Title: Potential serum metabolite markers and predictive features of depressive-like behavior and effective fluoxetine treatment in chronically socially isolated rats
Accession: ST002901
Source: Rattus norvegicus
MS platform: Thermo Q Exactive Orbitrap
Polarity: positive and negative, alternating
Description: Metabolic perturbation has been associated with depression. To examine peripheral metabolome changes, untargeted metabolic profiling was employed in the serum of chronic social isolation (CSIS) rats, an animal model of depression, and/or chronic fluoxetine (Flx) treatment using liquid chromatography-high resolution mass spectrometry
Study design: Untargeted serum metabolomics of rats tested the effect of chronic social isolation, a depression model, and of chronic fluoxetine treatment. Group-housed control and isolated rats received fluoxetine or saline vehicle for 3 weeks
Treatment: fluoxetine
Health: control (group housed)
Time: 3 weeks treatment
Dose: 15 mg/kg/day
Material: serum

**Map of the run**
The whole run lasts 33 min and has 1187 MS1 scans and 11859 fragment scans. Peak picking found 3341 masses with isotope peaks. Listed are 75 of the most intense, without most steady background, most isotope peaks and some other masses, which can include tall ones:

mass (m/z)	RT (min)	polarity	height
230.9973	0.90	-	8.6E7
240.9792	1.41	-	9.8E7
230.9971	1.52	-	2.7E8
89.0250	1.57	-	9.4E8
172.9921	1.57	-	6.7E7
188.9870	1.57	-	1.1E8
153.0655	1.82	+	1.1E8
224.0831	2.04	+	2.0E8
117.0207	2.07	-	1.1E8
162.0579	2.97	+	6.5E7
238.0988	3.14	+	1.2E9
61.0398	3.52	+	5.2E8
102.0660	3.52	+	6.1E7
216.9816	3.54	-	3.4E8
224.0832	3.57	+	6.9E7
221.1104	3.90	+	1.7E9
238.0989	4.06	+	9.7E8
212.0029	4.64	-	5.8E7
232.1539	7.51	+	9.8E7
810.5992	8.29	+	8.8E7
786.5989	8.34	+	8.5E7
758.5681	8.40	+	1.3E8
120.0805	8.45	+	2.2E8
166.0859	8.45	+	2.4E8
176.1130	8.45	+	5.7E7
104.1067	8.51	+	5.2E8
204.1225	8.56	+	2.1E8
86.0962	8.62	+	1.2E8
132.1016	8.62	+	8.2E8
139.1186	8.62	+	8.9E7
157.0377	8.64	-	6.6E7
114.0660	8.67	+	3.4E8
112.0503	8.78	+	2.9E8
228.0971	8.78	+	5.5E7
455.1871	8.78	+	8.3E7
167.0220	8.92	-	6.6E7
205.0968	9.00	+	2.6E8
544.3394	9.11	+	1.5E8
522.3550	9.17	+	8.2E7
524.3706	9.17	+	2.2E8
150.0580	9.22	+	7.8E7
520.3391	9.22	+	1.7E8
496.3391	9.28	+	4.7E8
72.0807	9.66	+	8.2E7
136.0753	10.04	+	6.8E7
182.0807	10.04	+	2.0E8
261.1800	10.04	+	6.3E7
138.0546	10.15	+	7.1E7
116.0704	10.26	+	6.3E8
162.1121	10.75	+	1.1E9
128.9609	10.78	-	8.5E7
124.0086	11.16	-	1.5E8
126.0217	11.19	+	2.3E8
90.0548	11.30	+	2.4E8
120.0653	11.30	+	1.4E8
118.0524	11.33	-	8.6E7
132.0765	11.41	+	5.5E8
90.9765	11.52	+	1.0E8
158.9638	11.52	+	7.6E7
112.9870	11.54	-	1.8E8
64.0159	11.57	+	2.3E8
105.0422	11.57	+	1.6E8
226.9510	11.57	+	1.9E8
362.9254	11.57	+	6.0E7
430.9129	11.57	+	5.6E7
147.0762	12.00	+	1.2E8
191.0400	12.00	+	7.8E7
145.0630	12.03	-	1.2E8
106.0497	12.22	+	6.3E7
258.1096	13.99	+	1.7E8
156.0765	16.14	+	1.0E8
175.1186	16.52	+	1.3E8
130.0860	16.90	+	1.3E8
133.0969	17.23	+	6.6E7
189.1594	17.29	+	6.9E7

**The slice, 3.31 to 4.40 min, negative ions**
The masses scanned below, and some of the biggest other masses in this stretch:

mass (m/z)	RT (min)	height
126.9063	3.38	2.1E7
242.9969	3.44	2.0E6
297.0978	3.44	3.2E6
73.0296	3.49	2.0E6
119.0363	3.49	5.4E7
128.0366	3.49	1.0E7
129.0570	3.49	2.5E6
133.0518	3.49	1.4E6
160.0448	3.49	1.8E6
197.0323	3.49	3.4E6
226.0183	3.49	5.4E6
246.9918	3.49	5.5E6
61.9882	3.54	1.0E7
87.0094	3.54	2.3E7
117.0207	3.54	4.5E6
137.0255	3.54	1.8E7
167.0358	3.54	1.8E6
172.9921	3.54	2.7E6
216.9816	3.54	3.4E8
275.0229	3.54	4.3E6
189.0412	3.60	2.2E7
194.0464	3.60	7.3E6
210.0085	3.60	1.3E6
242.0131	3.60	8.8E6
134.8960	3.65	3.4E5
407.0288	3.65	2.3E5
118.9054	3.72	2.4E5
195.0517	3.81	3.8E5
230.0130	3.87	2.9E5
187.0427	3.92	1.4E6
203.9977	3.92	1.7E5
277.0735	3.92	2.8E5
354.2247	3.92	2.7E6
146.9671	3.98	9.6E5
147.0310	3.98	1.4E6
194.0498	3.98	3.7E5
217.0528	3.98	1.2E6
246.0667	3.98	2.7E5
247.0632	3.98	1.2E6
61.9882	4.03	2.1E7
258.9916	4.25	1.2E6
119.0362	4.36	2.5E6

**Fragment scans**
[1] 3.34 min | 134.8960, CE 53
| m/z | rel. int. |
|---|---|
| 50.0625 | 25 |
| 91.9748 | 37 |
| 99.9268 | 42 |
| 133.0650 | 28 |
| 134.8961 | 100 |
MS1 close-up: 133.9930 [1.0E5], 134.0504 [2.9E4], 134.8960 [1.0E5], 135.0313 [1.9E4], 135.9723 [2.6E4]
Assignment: Reads as inorganic or metal-containing ion. This scan alone may not settle the call.

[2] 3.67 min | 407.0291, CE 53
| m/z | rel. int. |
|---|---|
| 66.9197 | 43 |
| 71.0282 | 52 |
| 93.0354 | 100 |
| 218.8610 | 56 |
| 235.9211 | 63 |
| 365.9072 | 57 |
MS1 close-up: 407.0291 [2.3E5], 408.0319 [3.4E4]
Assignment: Reads as inorganic or metal-containing ion.

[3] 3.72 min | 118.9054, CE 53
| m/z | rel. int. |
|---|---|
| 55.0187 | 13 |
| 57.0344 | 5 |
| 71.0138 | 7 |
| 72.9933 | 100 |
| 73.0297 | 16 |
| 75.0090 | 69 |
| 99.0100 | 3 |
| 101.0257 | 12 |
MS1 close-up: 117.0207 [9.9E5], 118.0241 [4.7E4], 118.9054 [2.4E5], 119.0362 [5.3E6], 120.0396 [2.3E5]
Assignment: Unassigned. The spectrum may be mixed.

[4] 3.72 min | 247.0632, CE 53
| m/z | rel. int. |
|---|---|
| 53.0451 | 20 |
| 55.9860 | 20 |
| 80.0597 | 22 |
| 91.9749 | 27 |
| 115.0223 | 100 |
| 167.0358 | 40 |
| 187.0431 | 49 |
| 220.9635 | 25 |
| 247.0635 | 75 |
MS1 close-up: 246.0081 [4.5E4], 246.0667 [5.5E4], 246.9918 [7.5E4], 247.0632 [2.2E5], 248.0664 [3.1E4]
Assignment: Losses from the precursor: C2H4O2 to 187.0431, C5H8O4 to 115.0223.

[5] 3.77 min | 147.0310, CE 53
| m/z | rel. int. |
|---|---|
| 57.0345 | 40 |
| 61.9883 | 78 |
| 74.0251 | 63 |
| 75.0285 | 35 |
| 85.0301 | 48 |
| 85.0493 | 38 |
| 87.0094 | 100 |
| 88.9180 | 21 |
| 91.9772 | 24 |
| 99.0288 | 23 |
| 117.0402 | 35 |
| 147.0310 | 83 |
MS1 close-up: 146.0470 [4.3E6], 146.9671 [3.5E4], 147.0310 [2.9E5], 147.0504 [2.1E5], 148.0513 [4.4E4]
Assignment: Ion formula probably C5H7O5-. Some main peaks are unassigned, so the spectrum may be mixed. The spectrum may be mixed.

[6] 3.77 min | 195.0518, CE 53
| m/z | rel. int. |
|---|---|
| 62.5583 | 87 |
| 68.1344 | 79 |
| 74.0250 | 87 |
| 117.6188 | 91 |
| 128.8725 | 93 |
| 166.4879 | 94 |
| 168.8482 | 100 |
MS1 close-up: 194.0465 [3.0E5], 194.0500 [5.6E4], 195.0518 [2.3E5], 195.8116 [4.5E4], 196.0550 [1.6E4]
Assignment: Ion formula probably C7H7N4O3-. Some main peaks are unassigned, so the spectrum may be mixed.

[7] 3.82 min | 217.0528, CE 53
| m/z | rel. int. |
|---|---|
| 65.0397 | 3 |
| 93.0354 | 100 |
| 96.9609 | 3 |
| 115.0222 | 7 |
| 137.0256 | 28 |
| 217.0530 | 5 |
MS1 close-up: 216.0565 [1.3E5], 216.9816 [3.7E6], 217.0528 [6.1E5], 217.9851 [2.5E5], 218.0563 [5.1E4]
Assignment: Formula candidates: C9H13O4S- 0.40. The spectrum may be mixed.

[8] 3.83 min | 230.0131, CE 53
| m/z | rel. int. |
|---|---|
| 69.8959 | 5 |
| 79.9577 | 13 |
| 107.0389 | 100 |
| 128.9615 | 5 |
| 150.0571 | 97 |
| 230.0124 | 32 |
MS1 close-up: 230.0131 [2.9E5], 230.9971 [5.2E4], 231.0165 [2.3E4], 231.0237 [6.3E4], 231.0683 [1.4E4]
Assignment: [M-H]- of C8H9NO5S, probably Paracetamol sulfate, CC(=O)Nc1ccc(OS(=O)(=O)O)cc1. This scan alone may not settle the call.
Annotated peaks: m/z 107.0389 C6H5NO-• | m/z 150.0571 C8H8NO2- from *Oc1ccc(NC(C)=O)cc1 | m/z 230.0124 precursor
Chance of each structure for C8H9NO5S [M-H]-: Paracetamol sulfate, CC(=O)Nc1ccc(OS(=O)(=O)O)cc1: 86% | other: 14%

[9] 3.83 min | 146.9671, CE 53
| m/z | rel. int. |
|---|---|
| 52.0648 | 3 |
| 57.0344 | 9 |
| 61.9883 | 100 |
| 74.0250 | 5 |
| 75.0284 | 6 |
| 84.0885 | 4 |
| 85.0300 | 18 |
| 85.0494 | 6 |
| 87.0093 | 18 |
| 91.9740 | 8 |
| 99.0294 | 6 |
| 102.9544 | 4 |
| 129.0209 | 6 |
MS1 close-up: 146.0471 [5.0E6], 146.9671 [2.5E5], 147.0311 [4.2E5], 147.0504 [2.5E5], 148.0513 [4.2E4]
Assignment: Unassigned. The spectrum may be mixed.

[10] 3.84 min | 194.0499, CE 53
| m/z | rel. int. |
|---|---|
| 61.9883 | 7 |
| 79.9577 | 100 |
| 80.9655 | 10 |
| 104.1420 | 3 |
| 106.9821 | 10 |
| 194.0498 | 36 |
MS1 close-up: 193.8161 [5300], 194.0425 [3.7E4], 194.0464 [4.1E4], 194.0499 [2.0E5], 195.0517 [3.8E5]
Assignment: Reads as inorganic or metal-containing ion. This scan alone may not settle the call.

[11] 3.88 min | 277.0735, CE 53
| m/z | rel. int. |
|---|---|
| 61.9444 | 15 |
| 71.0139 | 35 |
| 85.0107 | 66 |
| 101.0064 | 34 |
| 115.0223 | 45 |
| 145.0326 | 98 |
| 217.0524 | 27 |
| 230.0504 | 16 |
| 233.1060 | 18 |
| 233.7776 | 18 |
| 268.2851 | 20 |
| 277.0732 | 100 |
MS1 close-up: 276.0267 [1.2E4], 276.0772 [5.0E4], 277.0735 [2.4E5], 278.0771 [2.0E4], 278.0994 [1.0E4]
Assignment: Losses from the precursor: C5H8O4 to 145.0326, C6H10O5 to 115.0223.

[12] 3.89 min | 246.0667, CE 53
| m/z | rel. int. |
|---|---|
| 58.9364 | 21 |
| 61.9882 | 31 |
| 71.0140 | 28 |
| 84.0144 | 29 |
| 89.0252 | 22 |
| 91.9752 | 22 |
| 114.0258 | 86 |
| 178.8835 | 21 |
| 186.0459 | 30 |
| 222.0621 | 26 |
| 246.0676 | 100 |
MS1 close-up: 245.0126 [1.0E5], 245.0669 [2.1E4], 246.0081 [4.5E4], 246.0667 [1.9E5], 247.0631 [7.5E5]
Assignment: Losses from the precursor: C2H4O2 to 186.0459, C5H8O4 to 114.0258, C6H10O5 to 84.0144.

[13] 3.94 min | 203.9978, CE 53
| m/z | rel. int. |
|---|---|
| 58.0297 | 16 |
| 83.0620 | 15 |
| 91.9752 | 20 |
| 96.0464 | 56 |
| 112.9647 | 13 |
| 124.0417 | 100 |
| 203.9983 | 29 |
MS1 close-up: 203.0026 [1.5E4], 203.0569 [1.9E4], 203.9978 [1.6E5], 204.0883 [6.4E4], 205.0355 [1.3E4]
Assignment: Losses from the precursor: SO3 to 124.0417.

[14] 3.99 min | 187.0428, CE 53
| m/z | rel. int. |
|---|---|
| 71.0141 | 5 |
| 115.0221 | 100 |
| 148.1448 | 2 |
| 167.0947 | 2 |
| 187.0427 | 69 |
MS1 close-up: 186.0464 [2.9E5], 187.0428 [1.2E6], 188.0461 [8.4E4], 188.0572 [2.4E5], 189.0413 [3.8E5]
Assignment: Ion C8H11O3S-, likely [M-H]- of C8H12O3S; structure open.
Annotated peaks: m/z 71.0141 C3H3O2- | m/z 115.0221 C5H7OS- loss of C3H4O2 | m/z 187.0427 precursor

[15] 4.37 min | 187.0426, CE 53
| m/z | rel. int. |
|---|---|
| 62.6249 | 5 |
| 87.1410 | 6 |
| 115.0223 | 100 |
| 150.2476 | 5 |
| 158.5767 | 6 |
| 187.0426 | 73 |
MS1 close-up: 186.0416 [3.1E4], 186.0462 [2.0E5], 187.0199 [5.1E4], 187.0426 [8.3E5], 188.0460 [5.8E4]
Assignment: Ion formula probably C8H11O3S-. This scan alone may not settle the call.
Annotated peaks: m/z 115.0223 C5H7OS- loss of C3H4O2 | m/z 187.0426 precursor

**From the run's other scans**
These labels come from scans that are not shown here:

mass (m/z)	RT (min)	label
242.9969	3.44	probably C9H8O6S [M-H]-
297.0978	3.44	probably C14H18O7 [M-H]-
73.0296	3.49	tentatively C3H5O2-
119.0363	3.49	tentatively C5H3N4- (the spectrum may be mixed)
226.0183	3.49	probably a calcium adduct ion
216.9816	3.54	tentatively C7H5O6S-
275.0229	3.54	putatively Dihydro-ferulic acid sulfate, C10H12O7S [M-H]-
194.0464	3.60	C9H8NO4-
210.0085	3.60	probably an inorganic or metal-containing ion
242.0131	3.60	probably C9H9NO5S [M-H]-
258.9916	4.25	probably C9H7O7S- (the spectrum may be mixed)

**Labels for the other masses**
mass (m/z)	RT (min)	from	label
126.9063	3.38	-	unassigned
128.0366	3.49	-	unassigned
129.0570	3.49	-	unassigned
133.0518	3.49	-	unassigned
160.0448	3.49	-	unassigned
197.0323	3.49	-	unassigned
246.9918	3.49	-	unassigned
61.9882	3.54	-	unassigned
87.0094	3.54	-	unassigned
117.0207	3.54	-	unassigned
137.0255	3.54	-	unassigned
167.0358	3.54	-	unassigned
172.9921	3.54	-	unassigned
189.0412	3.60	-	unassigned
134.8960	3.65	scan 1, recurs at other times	probably an inorganic or metal-containing ion (perhaps background, or a peak's tail)
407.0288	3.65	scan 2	probably an inorganic or metal-containing ion
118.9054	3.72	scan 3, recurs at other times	unassigned (perhaps background, or a peak's tail)
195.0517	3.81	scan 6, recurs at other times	tentatively C7H7N4O3- (the spectrum may be mixed) (perhaps background, or a peak's tail)
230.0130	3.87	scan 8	likely Paracetamol sulfate, C8H9NO5S [M-H]-
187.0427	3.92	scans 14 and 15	probably C8H12O3S [M-H]-
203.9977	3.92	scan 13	unassigned
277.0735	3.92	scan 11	unassigned
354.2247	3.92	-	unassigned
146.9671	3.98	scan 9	unassigned
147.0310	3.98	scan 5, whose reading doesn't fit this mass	unassigned
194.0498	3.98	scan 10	probably an inorganic or metal-containing ion
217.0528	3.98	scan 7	unassigned
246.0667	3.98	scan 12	unassigned
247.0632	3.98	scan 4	unassigned
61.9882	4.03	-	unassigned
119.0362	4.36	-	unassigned